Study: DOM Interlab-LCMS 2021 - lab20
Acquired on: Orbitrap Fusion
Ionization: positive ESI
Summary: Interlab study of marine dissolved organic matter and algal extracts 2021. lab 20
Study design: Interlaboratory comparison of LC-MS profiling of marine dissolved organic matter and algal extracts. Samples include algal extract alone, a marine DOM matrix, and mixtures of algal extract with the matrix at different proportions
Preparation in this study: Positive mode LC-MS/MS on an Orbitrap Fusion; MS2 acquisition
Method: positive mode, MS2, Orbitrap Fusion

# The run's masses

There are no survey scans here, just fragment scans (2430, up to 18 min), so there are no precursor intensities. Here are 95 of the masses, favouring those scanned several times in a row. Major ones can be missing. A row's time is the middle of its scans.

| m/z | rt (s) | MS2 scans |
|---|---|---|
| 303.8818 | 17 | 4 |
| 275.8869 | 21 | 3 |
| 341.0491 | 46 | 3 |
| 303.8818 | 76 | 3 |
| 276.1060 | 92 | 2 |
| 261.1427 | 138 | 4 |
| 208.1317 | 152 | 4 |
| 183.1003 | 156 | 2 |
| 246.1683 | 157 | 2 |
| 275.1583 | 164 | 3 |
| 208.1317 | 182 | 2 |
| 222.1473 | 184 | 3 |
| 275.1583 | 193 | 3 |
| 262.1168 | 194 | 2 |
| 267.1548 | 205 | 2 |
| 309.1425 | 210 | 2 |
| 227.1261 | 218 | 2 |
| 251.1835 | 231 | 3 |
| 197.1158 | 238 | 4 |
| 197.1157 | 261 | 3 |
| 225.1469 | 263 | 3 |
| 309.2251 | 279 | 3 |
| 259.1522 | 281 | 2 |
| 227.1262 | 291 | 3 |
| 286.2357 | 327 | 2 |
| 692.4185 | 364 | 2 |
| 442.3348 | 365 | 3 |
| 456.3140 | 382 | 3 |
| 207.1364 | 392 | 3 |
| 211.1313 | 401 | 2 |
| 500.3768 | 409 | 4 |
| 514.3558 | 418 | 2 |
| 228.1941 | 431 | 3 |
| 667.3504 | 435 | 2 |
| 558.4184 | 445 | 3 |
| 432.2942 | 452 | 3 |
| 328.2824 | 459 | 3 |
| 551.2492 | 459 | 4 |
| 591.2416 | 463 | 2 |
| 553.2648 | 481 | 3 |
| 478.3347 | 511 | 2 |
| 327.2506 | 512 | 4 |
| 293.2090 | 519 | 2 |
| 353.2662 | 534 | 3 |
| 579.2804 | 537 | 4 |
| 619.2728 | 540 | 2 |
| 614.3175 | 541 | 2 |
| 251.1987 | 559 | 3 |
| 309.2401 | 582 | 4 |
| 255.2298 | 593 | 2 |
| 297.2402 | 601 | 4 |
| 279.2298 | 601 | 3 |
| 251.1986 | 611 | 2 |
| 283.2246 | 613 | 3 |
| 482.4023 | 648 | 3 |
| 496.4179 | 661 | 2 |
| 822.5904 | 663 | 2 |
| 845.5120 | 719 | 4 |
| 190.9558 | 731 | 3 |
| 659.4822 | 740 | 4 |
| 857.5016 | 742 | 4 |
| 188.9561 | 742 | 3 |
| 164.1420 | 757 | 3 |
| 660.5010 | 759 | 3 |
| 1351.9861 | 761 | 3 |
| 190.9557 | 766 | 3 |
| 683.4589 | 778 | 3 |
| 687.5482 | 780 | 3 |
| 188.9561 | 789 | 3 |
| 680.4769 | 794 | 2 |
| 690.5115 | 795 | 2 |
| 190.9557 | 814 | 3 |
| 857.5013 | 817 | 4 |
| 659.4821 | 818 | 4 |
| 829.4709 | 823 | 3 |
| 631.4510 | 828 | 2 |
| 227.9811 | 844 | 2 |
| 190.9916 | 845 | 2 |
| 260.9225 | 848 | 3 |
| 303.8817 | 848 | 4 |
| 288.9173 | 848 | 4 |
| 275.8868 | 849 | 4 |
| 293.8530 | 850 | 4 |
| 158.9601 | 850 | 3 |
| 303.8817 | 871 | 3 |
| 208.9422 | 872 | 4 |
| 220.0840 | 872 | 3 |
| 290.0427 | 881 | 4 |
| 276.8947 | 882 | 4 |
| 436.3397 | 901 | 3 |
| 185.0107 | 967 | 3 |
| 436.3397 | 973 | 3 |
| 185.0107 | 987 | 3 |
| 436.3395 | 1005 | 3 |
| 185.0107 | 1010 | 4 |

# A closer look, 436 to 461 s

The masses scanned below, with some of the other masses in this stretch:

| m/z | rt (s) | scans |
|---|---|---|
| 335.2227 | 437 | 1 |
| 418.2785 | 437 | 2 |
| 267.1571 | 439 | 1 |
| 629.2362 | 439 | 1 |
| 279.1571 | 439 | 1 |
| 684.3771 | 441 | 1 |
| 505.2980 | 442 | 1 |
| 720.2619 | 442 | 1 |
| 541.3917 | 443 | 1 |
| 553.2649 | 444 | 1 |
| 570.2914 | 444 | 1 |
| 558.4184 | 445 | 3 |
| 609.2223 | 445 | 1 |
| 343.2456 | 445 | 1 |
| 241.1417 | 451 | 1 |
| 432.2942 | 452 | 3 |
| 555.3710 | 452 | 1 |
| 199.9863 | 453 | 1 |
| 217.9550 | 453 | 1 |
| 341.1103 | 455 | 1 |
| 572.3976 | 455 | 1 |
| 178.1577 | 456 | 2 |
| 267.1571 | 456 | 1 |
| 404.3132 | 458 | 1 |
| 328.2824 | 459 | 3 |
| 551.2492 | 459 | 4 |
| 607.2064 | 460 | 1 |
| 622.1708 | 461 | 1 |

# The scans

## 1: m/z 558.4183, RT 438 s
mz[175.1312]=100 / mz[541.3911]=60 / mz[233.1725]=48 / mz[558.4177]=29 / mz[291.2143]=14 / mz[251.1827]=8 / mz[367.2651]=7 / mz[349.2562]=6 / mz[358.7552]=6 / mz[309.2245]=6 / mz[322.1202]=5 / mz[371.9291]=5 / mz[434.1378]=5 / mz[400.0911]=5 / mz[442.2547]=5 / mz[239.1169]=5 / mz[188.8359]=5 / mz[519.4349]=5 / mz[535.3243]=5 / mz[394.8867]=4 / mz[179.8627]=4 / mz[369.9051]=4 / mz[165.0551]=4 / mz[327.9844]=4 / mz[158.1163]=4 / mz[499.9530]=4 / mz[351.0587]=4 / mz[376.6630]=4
Tentatively PPG (9), CC(O)COC(C)COC(C)COC(C)COC(C)COC(C)COC(C)COC(C)COC(C)CO or a related isomer (C27H56O10, [M+NH4]+).
Peaks:
158.1163 C8H16NO2+
175.1312 C9H19O3+
233.1725 C12H25O4+
251.1827 C12H27O5+
291.2143 C15H31O5+
309.2245 C15H33O6+
367.2651 C18H39O7+
541.3911 C27H57O10+ (loss of NH3)
558.4177 C27H60NO10+ precursor
Candidates for C27H56O10 [M+NH4]+, with the chance of each:
PPG (9), CC(O)COC(C)COC(C)COC(C)COC(C)COC(C)COC(C)COC(C)COC(C)CO 0.17
something else 0.83

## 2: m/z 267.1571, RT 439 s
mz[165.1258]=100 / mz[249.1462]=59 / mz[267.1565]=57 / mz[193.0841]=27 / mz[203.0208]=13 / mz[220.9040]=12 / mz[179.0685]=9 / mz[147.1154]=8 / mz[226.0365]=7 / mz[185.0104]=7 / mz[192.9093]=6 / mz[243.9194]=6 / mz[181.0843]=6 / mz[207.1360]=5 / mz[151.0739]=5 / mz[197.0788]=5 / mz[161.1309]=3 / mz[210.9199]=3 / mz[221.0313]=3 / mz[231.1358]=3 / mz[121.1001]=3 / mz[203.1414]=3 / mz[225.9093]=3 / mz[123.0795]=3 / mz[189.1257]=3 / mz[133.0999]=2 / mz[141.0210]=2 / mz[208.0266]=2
Composition C15H23O4+; not identified further.
Peaks:
147.1154 C11H15+
151.0739 C9H11O2+
165.1258 C11H17O+
179.0685 C10H11O3+ (loss of C5H12O)
181.0843 C10H13O3+ (loss of C5H10O)
193.0841 C11H13O3+ (loss of C4H10O)
197.0788 C10H13O4+ (loss of C5H10)
207.1360 C13H19O2+ (loss of C2H4O2)
249.1462 C15H21O3+ (loss of H2O)
267.1565 C15H23O4+ precursor

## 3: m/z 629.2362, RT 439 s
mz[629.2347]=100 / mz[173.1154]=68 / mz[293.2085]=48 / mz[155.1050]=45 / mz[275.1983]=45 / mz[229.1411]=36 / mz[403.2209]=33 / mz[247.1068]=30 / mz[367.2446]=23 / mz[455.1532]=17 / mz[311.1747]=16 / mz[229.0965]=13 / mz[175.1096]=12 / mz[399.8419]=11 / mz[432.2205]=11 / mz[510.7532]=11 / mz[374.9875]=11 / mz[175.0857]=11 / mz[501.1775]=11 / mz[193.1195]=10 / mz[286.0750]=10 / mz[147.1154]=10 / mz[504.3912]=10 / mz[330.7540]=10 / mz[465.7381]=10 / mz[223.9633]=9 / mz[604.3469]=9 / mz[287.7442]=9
Low-mass fragments fit 173.1154 C9H17O3+, 155.1050 C9H15O2+, 147.1154 C11H15+.

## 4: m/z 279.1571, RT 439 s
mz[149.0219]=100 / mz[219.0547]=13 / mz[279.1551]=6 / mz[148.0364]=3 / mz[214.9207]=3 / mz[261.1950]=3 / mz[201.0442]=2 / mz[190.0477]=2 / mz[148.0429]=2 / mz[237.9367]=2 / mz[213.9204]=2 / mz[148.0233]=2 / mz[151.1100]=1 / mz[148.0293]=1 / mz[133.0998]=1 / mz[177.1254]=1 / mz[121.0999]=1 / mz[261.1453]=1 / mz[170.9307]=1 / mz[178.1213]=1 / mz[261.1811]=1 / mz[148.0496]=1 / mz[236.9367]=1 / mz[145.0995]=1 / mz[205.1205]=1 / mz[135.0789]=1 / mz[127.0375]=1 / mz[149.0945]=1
Best ion formula, uncertain: C16H23O4+. This spectrum alone may not be enough to confirm it.
Peaks:
149.0219 C8H5O3+
279.1551 C16H23O4+ precursor

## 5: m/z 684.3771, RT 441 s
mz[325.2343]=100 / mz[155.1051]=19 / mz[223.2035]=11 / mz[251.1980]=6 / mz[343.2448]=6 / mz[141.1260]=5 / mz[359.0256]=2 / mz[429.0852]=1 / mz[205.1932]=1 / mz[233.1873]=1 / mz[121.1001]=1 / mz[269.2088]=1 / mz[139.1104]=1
Low-mass fragments fit 155.1051 C9H15O2+, 141.1260 C9H17O+.

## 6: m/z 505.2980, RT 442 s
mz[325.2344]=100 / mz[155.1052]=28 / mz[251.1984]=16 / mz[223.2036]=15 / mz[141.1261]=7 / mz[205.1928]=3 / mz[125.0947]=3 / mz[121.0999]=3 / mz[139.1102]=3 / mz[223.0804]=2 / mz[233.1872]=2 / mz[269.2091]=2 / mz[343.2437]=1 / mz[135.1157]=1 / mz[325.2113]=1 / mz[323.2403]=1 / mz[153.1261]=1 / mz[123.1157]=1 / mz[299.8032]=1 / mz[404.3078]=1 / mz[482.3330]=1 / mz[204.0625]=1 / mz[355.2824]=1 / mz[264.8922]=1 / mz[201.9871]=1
Ranked ion formulas (unconfirmed): C26H41N4O6+, score 0.24; C25H45O10+, score 0.18. Neutral losses: C6H12O6 to 325.2344. Low-mass fragments fit 155.1052 C9H15O2+, 141.1261 C9H17O+.

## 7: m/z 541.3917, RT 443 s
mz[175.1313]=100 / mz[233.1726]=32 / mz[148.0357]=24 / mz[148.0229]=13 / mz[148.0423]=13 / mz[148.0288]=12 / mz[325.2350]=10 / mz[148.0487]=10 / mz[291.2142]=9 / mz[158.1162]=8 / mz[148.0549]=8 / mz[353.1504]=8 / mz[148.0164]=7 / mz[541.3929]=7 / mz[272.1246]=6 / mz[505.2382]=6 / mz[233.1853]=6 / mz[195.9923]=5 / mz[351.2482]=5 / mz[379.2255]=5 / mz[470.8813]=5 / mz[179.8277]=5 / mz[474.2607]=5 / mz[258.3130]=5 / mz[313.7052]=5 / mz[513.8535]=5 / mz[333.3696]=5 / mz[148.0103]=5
Appears at about the same time as scan 1, and the two masses fit one molecule, C27H56O10, as [M+NH4]+ there and [M+H]+ here. Going by this scan only: Ranked ion formulas (unconfirmed): C28H53N4O6+, score 0.14. Low-mass fragments fit 158.1162 C8H16NO2+, 148.0487 C7H6N3O+.

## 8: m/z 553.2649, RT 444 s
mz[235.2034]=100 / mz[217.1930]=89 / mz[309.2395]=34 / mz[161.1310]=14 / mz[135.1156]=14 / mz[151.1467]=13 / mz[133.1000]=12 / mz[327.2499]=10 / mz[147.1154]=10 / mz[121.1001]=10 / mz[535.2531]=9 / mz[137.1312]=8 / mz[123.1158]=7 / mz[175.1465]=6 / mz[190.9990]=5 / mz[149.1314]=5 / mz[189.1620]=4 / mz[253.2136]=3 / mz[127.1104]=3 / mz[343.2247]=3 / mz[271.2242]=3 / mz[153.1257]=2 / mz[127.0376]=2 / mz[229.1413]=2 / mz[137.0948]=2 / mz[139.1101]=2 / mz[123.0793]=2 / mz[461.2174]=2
Best ion formula, uncertain: C25H45O11S+.
Peaks:
121.1001 C9H13+
123.1158 C9H15+
133.1000 C10H13+
135.1156 C10H15+
137.1312 C10H17+
147.1154 C11H15+
149.1314 C11H17+
151.1467 C11H19+
161.1310 C12H17+
175.1465 C13H19+
189.1620 C14H21+
190.9990 C6H7O5S+
217.1930 C16H25+
235.2034 C16H27O+
309.2395 C19H33O3+
327.2499 C19H35O4+
535.2531 C25H43O10S+ (loss of H2O)

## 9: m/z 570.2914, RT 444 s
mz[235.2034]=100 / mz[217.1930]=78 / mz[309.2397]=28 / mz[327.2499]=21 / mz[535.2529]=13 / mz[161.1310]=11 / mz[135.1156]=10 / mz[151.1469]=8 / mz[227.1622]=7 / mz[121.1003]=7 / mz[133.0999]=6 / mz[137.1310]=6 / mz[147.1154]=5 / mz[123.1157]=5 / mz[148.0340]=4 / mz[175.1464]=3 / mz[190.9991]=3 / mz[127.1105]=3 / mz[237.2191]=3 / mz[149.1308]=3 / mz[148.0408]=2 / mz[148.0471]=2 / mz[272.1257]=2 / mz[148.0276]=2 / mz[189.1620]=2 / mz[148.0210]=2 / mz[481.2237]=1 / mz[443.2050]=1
C25H48NO11S+; most likely C25H44O11S as [M+NH4]+. No structure assigned.
Peaks:
121.1003 C9H13+
123.1157 C9H15+
133.0999 C10H13+
135.1156 C10H15+
137.1310 C10H17+
147.1154 C11H15+
151.1469 C11H19+
161.1310 C12H17+
217.1930 C16H25+
227.1622 C13H23O3+
235.2034 C16H27O+
309.2397 C19H33O3+
327.2499 C19H35O4+
535.2529 C25H43O10S+ (loss of H2O + NH3)

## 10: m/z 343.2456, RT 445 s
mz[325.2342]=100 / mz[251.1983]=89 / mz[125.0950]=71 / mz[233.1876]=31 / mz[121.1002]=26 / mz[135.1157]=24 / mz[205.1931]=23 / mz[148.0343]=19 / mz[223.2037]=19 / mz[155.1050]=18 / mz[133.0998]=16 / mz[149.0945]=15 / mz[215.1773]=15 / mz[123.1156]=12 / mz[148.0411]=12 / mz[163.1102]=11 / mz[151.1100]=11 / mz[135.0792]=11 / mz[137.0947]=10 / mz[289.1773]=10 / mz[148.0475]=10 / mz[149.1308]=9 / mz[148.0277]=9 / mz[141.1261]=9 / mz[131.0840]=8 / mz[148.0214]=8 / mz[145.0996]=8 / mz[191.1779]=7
C19H35O5+; most likely C19H34O5 as [M+H]+. No structure assigned.
Peaks:
121.1002 C9H13+
123.1156 C9H15+
125.0950 C8H13O+
131.0840 C10H11+
133.0998 C10H13+
135.0792 C9H11O+
135.1157 C10H15+
137.0947 C9H13O+
141.1261 C9H17O+
145.0996 C11H13+
149.0945 C10H13O+
149.1308 C11H17+
151.1100 C10H15O+
155.1050 C9H15O2+
163.1102 C11H15O+
191.1779 C14H23+
205.1931 C15H25+
215.1773 C16H23+
223.2037 C15H27O+
233.1876 C16H25O+
251.1983 C16H27O2+ (loss of C3H8O3)
325.2342 C19H33O4+ (loss of H2O)

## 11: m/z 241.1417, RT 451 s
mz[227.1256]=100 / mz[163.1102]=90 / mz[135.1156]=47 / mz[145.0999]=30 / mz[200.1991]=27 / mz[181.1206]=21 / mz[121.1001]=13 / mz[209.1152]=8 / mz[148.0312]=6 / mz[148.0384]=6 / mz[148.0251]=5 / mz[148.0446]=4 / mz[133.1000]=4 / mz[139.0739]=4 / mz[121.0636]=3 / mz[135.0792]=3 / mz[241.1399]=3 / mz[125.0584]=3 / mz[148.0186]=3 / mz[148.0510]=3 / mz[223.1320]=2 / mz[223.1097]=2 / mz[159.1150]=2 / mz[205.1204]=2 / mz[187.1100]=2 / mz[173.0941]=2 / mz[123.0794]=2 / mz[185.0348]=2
C13H21O4+; most likely C13H20O4 as [M+H]+. No structure assigned.
Peaks:
121.1001 C9H13+
133.1000 C10H13+
135.1156 C10H15+
145.0999 C11H13+
163.1102 C11H15O+ (loss of C2H6O3)
181.1206 C11H17O2+ (loss of C2H4O2)
209.1152 C12H17O3+ (loss of CH4O)
227.1256 C12H19O4+ (loss of CH2)
241.1399 C13H21O4+ precursor

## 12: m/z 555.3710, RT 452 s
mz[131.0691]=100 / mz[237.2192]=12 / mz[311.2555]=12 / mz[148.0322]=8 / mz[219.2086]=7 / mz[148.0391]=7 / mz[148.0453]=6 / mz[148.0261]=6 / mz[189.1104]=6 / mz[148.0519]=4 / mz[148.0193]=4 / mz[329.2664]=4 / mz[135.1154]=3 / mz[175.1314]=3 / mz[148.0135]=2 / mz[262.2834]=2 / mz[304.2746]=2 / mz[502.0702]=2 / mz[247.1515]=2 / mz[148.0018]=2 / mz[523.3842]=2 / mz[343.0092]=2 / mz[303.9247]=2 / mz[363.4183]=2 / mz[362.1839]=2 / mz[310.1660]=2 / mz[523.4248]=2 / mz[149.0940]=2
Best ion formula, uncertain: C27H55O11+. Another ion of the same compound would help confirm this.
Peaks:
131.0691 C6H11O3+
189.1104 C9H17O4+
219.2086 C16H27+
237.2192 C16H29O+

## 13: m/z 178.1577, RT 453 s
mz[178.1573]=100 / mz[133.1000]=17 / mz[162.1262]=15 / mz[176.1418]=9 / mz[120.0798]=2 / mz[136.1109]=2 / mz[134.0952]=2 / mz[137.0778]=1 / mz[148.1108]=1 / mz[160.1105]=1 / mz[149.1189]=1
C12H20N+; most likely C12H19N as [M+H]+. No structure assigned.
Peaks:
120.0798 C8H10N+ (loss of C4H10)
133.1000 C10H13+ (loss of C2H7N)
134.0952 C9H12N+ (loss of C3H8)
136.1109 C9H14N+ (loss of C3H6)
148.1108 C10H14N+ (loss of C2H6)
162.1262 C11H16N+ (loss of CH4)
178.1573 C12H20N+ precursor
Candidates for C12H19N [M+H]+, with the chance of each:
2,6-Diisopropylaniline, CC(C)c1cccc(C(C)C)c1N 0.31
something else 0.69

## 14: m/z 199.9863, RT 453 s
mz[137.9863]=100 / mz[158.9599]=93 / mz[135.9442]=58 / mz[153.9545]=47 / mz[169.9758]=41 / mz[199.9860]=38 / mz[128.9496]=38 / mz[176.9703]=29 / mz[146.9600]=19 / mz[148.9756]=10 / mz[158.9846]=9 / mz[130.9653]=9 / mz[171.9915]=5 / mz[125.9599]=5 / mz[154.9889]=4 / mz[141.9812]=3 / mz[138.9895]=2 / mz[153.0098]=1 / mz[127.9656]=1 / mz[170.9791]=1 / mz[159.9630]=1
Reads as inorganic or metal-containing ion.

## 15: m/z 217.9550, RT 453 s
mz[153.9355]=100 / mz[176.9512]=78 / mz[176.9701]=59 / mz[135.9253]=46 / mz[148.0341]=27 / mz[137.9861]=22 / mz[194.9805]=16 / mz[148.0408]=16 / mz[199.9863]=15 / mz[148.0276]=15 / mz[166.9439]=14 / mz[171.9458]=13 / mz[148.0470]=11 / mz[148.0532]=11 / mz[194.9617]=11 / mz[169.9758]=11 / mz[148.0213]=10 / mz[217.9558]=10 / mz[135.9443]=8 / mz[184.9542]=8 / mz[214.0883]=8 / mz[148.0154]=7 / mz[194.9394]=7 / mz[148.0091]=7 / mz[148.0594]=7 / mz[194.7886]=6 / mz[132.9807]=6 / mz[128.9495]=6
Reads as inorganic or metal-containing ion.

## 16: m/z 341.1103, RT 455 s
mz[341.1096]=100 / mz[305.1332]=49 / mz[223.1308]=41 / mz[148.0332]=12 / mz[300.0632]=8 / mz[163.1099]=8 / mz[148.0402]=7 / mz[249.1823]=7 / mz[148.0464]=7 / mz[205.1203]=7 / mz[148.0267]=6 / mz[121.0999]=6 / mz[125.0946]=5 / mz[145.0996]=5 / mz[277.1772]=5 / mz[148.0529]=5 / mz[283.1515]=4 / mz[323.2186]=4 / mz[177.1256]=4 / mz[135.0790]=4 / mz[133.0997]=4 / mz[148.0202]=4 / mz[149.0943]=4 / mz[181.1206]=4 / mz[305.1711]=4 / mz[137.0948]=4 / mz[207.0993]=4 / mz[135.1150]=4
Neutral losses: HCl to 305.1332. Low-mass fragments fit 163.1099 C11H15O+, 149.0943 C10H13O+, 145.0996 C11H13+, 137.0948 C9H13O+, 135.0790 C9H11O+, 133.0997 C10H13+, 125.0946 C8H13O+, 121.0999 C9H13+.

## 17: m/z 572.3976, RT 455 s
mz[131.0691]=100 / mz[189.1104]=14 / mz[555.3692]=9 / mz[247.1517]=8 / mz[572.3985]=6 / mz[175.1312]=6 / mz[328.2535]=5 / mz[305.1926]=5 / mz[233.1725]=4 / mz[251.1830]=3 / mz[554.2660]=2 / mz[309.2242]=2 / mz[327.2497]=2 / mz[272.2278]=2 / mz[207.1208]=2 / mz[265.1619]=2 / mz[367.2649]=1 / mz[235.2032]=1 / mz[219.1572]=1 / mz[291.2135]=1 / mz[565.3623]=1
C27H58NO11+; most likely C27H54O11 as [M+NH4]+. No structure assigned.
Peaks:
131.0691 C6H11O3+
175.1312 C9H19O3+
189.1104 C9H17O4+
247.1517 C12H23O5+
305.1926 C15H29O6+
555.3692 C27H55O11+ (loss of NH3)
572.3985 C27H58NO11+ precursor
Candidates for C27H54O11 [M+NH4]+, with the chance of each:
CC(O)COC(C)COC(C)COC(C)COC(C)COC(C)COC(C)COC(C)COC(C)C(=O)O (in silico) 0.11
CC(O)COC(C)COC(C)COC(C)COC(C)COC(C)COC(C)COC(C)COCCC(=O)O 0.05
CC(O)COC(C)COC(C)COC(C)C(=O)OC(C)COC(C)COC(C)COC(C)COC(C)CO 0.03
something else 0.81

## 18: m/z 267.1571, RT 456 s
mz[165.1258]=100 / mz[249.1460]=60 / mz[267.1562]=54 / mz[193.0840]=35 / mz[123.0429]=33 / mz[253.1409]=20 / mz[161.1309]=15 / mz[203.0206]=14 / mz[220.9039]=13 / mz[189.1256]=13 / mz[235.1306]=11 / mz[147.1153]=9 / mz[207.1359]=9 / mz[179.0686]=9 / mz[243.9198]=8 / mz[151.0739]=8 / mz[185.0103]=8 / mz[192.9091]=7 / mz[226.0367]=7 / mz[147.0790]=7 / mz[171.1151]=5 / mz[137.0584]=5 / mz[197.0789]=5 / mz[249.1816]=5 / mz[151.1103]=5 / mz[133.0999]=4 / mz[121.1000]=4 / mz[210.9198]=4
Composition C15H23O4+; not identified further.
Peaks:
121.1000 C9H13+
123.0429 C7H7O2+
133.0999 C10H13+
137.0584 C8H9O2+
147.0790 C10H11O+
147.1153 C11H15+
151.0739 C9H11O2+
151.1103 C10H15O+
161.1309 C12H17+
165.1258 C11H17O+
171.1151 C13H15+
179.0686 C10H11O3+ (loss of C5H12O)
189.1256 C13H17O+ (loss of C2H6O3)
193.0840 C11H13O3+ (loss of C4H10O)
197.0789 C10H13O4+ (loss of C5H10)
207.1359 C13H19O2+ (loss of C2H4O2)
235.1306 C14H19O3+ (loss of CH4O)
249.1460 C15H21O3+ (loss of H2O)
253.1409 C14H21O4+ (loss of CH2)
267.1562 C15H23O4+ precursor

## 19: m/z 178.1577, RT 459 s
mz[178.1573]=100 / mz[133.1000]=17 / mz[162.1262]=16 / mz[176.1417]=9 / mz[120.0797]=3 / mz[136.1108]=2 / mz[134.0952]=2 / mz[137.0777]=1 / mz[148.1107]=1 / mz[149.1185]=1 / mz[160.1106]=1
C12H20N+; most likely C12H19N as [M+H]+. No structure assigned. Class: Benzene and substituted derivatives.
Peaks:
120.0797 C8H10N+ (loss of C4H10)
133.1000 C10H13+ (loss of C2H7N)
134.0952 C9H12N+ (loss of C3H8)
136.1108 C9H14N+ (loss of C3H6)
148.1107 C10H14N+ (loss of C2H6)
162.1262 C11H16N+ (loss of CH4)
178.1573 C12H20N+ precursor
Candidates for C12H19N [M+H]+, with the chance of each:
2,6-Diisopropylaniline, CC(C)c1cccc(C(C)C)c1N 0.31
something else 0.69

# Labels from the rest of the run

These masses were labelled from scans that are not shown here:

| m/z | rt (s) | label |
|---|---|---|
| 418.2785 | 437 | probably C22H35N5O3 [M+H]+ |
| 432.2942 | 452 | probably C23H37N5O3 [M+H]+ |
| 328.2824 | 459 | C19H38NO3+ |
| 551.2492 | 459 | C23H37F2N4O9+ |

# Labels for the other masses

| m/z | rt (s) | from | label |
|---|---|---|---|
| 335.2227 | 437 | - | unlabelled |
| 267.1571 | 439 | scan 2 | C15H23O4+ |
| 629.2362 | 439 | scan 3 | unlabelled |
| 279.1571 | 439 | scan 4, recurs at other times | tentatively C16H23O4+ (perhaps background, or a peak's tail) |
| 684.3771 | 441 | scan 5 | unlabelled |
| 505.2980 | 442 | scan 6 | unlabelled |
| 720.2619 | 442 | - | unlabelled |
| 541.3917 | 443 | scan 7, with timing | probably [M+H]+ of the molecule that gives 558.4184 (tentatively PPG (9) or an isomer), usually a lab contaminant |
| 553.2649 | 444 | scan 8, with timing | probably [M+H]+ of the molecule that gives 570.2914 (C25H44O11S) |
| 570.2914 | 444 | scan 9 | probably C25H44O11S [M+NH4]+ |
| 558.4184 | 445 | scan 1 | tentatively PPG (9) or an isomer, C27H56O10 [M+NH4]+, usually a lab contaminant |
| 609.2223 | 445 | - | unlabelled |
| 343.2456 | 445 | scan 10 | probably C19H34O5 [M+H]+ |
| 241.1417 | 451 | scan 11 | probably C13H20O4 [M+H]+ |
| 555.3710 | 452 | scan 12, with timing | probably [M+H]+ of the molecule that gives 572.3976 (C27H54O11) |
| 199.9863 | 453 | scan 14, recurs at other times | probably an inorganic or metal-containing ion (perhaps background, or a peak's tail) |
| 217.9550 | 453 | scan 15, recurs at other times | probably an inorganic or metal-containing ion (perhaps background, or a peak's tail) |
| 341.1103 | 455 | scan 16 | unlabelled |
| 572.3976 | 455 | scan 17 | probably C27H54O11 [M+NH4]+ |
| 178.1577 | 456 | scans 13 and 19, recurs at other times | probably C12H19N [M+H]+ (perhaps background, or a peak's tail) |
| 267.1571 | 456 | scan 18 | C15H23O4+ |
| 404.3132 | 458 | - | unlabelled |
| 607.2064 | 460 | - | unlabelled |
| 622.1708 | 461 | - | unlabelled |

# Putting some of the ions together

- At 444 s, 2 masses probably come from one molecule, C25H44O11S: 570.2914 [M+NH4]+ and 553.2649 [M+H]+.
- At 445 s, 2 masses probably come from one molecule, tentatively PPG (9) or an isomer (C27H56O10), usually a lab contaminant: 558.4184 [M+NH4]+ and 541.3917 [M+H]+.
- At 455 s, 2 masses probably come from one molecule, C27H54O11: 572.3976 [M+NH4]+ and 555.3710 [M+H]+.